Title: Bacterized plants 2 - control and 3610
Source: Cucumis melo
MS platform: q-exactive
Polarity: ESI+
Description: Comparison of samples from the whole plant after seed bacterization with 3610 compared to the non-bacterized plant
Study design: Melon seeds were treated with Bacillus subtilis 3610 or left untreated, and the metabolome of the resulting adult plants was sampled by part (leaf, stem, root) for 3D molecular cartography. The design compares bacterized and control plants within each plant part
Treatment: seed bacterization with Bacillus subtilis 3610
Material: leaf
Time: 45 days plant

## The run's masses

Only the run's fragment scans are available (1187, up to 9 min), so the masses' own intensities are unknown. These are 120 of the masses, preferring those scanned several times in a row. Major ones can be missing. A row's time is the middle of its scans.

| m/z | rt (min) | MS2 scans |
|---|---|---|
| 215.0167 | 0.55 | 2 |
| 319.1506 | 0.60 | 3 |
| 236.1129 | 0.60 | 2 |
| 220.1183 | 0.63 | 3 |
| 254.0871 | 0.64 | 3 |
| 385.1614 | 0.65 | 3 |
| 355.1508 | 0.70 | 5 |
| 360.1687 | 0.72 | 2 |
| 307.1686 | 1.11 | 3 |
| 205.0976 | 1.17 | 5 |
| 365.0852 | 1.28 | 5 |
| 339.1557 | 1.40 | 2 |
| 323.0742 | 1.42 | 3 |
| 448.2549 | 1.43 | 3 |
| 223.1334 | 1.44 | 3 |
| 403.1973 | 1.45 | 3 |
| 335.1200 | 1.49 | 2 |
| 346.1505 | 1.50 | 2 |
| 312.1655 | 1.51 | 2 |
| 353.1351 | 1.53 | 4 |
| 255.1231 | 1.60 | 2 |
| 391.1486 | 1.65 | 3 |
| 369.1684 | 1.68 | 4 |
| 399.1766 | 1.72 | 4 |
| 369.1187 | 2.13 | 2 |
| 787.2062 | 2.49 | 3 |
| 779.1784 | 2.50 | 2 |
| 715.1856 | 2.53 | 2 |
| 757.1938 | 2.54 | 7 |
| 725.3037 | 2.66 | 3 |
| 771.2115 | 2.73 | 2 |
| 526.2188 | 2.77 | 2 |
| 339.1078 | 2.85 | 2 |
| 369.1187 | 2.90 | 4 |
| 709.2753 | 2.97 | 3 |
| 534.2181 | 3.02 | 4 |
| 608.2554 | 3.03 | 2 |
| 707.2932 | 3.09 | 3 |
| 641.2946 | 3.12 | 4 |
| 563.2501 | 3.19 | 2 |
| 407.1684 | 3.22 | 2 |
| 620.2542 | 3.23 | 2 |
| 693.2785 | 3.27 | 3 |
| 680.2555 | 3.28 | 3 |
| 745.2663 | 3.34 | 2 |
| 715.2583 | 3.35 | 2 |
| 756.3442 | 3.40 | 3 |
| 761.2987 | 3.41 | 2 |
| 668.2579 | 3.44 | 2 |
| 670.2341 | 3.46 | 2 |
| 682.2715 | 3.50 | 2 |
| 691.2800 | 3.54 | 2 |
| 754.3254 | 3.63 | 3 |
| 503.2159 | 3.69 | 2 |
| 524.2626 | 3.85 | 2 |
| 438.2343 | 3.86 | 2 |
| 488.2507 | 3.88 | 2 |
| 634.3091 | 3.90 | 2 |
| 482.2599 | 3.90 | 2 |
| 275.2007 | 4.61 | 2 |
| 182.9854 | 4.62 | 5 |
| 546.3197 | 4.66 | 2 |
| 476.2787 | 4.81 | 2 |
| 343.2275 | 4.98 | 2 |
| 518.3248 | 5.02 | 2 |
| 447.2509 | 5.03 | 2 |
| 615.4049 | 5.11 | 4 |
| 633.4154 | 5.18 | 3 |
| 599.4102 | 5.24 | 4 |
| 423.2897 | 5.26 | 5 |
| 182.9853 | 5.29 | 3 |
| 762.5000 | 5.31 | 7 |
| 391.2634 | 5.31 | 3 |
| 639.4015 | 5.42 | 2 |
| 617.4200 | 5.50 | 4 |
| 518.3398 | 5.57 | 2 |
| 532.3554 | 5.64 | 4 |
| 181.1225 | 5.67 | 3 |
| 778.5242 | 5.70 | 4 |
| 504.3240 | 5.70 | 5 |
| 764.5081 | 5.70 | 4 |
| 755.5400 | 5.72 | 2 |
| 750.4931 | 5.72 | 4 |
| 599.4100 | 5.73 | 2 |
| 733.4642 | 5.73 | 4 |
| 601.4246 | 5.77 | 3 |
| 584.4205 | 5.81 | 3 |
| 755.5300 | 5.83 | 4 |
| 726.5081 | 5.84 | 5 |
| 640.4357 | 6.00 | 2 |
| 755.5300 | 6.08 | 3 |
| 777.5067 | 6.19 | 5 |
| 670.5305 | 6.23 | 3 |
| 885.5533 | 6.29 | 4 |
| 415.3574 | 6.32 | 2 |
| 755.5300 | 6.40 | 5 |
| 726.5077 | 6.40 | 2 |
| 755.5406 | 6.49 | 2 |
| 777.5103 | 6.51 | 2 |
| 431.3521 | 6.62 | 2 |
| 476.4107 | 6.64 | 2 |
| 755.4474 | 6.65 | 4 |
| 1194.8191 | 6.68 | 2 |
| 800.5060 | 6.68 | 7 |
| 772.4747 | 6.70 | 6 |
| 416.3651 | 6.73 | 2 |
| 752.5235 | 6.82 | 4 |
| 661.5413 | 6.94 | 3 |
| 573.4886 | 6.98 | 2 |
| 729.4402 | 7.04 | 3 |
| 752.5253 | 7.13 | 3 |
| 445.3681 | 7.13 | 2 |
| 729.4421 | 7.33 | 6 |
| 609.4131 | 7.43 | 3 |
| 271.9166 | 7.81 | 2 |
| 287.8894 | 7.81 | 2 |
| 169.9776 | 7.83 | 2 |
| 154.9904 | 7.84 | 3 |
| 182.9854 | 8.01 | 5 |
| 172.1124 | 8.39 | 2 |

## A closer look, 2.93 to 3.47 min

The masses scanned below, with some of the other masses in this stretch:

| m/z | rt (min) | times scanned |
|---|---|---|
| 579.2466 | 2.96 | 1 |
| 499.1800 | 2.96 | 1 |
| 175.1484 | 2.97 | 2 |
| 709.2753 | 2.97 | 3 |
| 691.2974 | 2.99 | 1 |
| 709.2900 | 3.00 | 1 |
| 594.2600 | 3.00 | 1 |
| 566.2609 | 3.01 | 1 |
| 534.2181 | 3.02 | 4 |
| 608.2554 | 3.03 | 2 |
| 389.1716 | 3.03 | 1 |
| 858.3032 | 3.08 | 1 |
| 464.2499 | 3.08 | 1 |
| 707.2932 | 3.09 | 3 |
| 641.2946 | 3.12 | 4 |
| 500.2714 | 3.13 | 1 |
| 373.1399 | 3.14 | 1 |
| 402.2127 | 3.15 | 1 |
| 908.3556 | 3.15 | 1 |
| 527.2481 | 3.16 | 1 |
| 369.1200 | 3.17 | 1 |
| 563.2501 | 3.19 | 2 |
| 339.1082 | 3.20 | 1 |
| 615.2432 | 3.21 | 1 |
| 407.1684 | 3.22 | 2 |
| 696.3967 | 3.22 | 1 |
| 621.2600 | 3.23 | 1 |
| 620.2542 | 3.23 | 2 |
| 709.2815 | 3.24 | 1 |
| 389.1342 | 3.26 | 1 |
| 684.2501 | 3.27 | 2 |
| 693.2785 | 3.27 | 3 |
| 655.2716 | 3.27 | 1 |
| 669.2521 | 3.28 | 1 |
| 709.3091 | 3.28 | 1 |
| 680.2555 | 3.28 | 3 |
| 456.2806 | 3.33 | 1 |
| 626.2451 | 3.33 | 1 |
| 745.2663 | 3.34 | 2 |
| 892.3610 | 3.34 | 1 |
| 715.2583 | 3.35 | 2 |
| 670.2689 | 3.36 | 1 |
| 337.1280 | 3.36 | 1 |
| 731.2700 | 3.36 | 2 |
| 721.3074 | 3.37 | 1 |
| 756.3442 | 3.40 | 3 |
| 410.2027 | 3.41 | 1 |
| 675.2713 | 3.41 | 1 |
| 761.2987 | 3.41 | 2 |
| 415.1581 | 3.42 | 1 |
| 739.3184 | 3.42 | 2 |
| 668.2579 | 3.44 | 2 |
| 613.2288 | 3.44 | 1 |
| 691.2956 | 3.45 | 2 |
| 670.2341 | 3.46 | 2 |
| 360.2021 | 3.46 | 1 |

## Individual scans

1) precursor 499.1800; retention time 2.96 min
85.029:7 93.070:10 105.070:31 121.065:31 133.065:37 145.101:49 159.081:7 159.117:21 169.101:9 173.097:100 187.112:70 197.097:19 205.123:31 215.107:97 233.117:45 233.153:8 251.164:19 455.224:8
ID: Tentative composition C23H31O12+.

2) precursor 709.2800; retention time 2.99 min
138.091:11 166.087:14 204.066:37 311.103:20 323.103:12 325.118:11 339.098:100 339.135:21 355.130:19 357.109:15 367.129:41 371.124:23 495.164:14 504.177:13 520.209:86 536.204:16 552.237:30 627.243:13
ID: Low-mass fragments fit 166.087 C9H12NO2+, 138.091 C8H12NO+. No confident formula. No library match.

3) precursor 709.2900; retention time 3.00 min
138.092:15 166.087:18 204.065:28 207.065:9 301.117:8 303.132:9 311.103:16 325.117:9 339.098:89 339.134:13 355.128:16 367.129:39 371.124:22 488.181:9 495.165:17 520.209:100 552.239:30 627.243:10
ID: Low-mass fragments fit 166.087 C9H12NO2+, 138.092 C8H12NO+. No confident formula. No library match.

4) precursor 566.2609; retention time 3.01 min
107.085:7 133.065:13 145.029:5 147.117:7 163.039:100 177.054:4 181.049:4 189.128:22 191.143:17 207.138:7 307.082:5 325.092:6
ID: [M+NH4]+ of C28H36O11; a weak lead is CC(=O)C=CC1=C(C)C(O)C(OC2OC(COC(=O)C=Cc3ccc(O)c(O)c3)C(O)C(O)C2O)CC1(C)C or something close to it.
Ranked candidates for C28H36O11 [M+NH4]+: CC(=O)C=CC1=C(C)C(O)C(OC2OC(COC(=O)C=Cc3ccc(O)c(O)c3)C(O)C(O)C2O)CC1(C)C 27% | CC1=CC(=O)CC(C)(C)C1(O)C=CC(C)OC1OC(COC(=O)C=Cc2ccc(O)c(O)c2)C(O)C(O)C1O 25% | other 48%

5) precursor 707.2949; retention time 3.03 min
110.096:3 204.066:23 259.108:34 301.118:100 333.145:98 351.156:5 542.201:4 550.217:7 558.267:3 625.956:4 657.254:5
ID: Tentative composition C36H43N4O11+. This scan alone may not settle the call.

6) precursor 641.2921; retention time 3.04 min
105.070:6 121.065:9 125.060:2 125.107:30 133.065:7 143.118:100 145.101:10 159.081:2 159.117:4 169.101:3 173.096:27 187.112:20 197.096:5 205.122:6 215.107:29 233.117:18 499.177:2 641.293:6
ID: Low-mass fragments fit 145.101 C11H13+, 143.118 C7H15N2O+, 125.107 C7H13N2+, 121.065 C8H9O+, 105.070 C8H9+. Candidate ion formulas, none certain: C30H45N2O13+ 0.47. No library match.

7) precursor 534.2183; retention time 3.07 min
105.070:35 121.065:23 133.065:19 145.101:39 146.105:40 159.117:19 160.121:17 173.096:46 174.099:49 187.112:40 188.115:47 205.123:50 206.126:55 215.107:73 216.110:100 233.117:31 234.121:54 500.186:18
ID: Ion formula C23H36NO13+; adduct and structure open. This scan alone may not settle the call.

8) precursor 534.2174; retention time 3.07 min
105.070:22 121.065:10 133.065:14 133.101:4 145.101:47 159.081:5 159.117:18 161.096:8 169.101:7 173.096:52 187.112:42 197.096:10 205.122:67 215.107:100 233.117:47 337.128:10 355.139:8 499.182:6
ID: C23H36NO13+; most likely C23H32O13 as [M+NH4]+. No structure assigned.

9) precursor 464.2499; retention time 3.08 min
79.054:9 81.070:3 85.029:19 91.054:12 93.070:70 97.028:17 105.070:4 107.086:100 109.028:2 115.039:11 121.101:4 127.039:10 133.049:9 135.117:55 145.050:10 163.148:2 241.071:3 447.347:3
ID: C21H34O10, [M+NH4]+: C1=C(COC2OC(COC3OCC(O)(CO)C3O)C(O)C(O)C2O)C2CC(C1)C2(C)C or an isomer (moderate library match). Ambiguous: [(1S,5R)-6,6-Dimethylbicyclo[3.1.1]hept-2-en-2-yl]methyl 6-O-alpha-L-arabinopyranosyl-beta-D-glucopyranoside (CC1(C)C2CC=C(COC3OC(COC4OCC(O)C(O)C4O)C(O)C(O)C3O)C1C2) fits too. Class: Lipids and lipid-like molecules / Prenol lipids.

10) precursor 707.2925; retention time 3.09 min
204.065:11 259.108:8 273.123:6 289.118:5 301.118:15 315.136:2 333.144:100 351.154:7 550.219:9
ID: Tentative composition C36H43N4O11+. This scan alone may not settle the call.

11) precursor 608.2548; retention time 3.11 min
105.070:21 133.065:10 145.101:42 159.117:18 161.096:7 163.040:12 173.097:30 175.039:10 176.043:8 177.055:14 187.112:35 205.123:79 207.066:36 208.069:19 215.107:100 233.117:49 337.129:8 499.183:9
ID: Tentative composition C26H42NO15+.

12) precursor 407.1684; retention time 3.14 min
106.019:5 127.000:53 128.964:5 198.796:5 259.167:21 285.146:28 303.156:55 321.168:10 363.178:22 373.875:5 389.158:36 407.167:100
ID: Precursor loses H2O to 389.158, CO2 to 363.178, C3H2O3 to 321.168. C19H28NaO8+; most likely C19H28O8 as [M+Na]+. No structure assigned.

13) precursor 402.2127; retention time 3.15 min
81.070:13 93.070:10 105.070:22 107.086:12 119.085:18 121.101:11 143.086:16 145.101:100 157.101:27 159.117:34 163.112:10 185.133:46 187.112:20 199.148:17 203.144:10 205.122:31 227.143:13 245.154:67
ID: Elutes with scan 12, and together they fit one molecule, C19H28O8, as [M+Na]+ there and [M+NH4]+ here. So this ion is probably C19H32NO8+.

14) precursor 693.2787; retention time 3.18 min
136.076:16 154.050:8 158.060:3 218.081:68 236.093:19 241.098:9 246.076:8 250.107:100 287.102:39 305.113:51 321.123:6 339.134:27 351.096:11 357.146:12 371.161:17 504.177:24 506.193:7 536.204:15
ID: Low-mass fragments fit 154.050 C7H8NO3+, 136.076 C8H10NO+. Possible markers: 136.076 (tyrosine immonium). No confident formula. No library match.

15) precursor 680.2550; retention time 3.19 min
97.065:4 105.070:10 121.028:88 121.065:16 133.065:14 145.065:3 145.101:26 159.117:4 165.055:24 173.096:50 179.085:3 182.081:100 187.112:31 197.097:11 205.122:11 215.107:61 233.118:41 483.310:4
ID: Low-mass fragments fit 145.101 C11H13+, 121.065 C8H9O+, 105.070 C8H9+. Candidate ion formulas, none certain: C32H42NO15+ 0.71. The first would be C32H38O15 as [M+NH4]+. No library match.

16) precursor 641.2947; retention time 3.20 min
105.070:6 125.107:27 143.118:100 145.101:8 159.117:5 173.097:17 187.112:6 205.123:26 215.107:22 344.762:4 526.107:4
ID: Low-mass fragments fit 159.117 C12H15+, 145.101 C11H13+, 143.118 C7H15N2O+, 125.107 C7H13N2+, 105.070 C8H9+. No confident formula. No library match.

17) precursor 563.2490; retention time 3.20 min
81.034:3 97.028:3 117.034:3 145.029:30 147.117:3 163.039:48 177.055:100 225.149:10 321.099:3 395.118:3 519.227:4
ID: C29H39O11+; most likely C29H38O11 as [M+H]+. No structure assigned.

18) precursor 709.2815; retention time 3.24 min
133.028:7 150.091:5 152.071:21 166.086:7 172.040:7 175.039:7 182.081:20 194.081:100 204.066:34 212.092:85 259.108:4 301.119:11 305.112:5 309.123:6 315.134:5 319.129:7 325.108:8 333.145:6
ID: Tentative composition C33H45N2O15+. This ion alone may not settle the call.

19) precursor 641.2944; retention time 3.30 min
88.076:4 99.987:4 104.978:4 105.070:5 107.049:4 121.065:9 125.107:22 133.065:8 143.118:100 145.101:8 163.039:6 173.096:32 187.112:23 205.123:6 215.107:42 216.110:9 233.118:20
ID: Low-mass fragments fit 145.101 C11H13+, 143.118 C7H15N2O+, 125.107 C7H13N2+, 121.065 C8H9O+. No confident formula. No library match.

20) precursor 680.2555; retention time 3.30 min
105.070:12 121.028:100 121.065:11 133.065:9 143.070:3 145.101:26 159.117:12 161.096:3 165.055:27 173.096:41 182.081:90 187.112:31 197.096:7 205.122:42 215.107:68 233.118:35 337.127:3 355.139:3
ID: Low-mass fragments fit 159.117 C12H15+, 145.101 C11H13+, 121.065 C8H9O+, 105.070 C8H9+. Candidate ion formulas, none certain: C32H42NO15+ 0.76. The first would be C32H38O15 as [M+NH4]+. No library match.

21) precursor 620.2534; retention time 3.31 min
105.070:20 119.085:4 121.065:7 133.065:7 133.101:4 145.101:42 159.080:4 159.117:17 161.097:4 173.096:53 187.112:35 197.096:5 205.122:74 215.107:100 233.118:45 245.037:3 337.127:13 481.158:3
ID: C27H42NO15+; most likely C27H38O15 as [M+NH4]+. No structure assigned.

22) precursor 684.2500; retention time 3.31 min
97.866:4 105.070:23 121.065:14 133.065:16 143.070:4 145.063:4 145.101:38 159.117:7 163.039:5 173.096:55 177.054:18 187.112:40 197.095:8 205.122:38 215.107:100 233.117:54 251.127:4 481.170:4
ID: Tentative composition C31H42NO16+.

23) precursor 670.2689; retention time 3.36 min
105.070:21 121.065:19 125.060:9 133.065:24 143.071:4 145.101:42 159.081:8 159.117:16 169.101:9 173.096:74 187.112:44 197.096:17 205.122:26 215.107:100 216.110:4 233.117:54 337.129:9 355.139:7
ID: Low-mass fragments fit 169.101 C13H13+, 159.117 C12H15+, 145.101 C11H13+, 121.065 C8H9O+, 105.070 C8H9+. Candidate ion formulas, none certain: C31H44NO15+ 0.18; C26H44N3O17+ 0.17. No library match.

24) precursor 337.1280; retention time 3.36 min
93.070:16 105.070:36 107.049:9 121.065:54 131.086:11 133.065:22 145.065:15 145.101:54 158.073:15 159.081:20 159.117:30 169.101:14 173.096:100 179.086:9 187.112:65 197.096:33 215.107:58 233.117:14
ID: C17H21O7+; most likely C17H20O7 as [M+H]+. No structure assigned.

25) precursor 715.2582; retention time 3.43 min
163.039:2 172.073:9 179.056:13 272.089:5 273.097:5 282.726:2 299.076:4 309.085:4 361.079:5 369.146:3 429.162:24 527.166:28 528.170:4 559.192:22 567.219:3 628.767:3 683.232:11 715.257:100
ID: Precursor loses CH4O to 683.232. Tentative composition C35H40N4NaO11+.

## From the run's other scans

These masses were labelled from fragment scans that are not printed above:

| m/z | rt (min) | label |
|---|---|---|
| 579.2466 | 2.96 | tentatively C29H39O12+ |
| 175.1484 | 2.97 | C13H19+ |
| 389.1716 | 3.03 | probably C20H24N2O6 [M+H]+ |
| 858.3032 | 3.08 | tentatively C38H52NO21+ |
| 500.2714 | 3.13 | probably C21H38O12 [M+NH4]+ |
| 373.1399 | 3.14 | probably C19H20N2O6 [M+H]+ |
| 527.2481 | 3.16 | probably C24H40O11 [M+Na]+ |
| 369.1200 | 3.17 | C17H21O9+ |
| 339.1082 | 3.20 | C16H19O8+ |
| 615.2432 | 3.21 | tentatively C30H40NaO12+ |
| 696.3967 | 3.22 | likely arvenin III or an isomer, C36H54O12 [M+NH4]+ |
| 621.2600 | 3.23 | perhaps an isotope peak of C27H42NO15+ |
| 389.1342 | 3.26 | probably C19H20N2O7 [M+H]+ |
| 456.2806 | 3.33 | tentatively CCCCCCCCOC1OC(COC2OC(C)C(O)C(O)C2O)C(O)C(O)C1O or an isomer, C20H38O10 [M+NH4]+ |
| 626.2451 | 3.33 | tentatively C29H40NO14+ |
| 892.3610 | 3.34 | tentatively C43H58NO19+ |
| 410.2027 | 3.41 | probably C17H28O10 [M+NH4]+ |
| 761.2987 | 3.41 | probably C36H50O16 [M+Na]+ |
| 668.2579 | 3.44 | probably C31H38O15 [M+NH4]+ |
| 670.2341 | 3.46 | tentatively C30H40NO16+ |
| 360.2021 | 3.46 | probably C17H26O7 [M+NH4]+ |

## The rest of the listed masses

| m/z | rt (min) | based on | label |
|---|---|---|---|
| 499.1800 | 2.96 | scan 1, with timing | probably [M+H-H2O]+ of the molecule that gives 534.2181 (C23H32O13) |
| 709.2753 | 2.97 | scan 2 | no label |
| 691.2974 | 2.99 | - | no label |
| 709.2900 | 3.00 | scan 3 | no label |
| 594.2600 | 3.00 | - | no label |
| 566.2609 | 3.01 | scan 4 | tentatively CC(=O)C=CC1=C(C)C(O)C(OC2OC(COC(=O)C=Cc3ccc(O)c(O)c3)C(O)C(O)C2O)CC1(C)C or an isomer, C28H36O11 [M+NH4]+ |
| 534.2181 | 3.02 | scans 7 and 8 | probably C23H32O13 [M+NH4]+ |
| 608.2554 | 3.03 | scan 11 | tentatively C26H42NO15+ |
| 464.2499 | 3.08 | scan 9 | tentatively CC1(C)C2CC=C(COC3OC(COC4OCC(O)(CO)C4O)C(O)C(O)C3O)C1C2 or an isomer, C21H34O10 [M+NH4]+ |
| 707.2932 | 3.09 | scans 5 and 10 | tentatively C36H43N4O11+ |
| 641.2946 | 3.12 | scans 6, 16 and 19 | no label |
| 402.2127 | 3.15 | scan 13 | probably C19H28O8 [M+NH4]+ |
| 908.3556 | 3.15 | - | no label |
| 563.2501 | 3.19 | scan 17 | probably C29H38O11 [M+H]+ |
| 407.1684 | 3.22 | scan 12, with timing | probably [M+Na]+ of the molecule that gives 402.2127 (C19H28O8) |
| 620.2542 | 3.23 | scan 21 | probably C27H38O15 [M+NH4]+ |
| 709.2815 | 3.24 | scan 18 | tentatively C33H45N2O15+ |
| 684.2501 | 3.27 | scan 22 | tentatively C31H42NO16+ |
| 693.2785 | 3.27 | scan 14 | no label |
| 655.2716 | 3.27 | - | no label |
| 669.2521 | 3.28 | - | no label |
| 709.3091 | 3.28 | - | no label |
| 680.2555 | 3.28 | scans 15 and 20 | no label |
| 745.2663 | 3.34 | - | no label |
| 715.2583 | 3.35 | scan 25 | tentatively C35H40N4NaO11+ |
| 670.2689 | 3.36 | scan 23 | no label |
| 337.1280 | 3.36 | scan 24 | probably C17H20O7 [M+H]+ |
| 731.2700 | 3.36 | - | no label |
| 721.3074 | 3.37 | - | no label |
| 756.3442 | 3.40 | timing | probably [M+NH4]+ of the molecule that gives 761.2987 (C36H50O16) |
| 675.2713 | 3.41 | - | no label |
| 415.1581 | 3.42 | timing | probably [M+Na]+ of the molecule that gives 410.2027 (C17H28O10) |
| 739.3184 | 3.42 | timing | probably [M+H]+ of the molecule that gives 761.2987 (C36H50O16) |
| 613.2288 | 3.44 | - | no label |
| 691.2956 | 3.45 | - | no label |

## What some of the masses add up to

- At 3.02 min, 2 masses probably come from one molecule, C23H32O13: 534.2181 [M+NH4]+ and 499.1800 [M+H-H2O]+.
- At 3.15 min, 2 masses probably come from one molecule, C19H28O8: 402.2127 [M+NH4]+ and 407.1684 [M+Na]+.
- At 3.41 min, 2 masses probably come from one molecule, C17H28O10: 410.2027 [M+NH4]+ and 415.1581 [M+Na]+.
- At 3.41 min, 3 masses probably come from one molecule, C36H50O16: 761.2987 [M+Na]+, 739.3184 [M+H]+ and 756.3442 [M+NH4]+.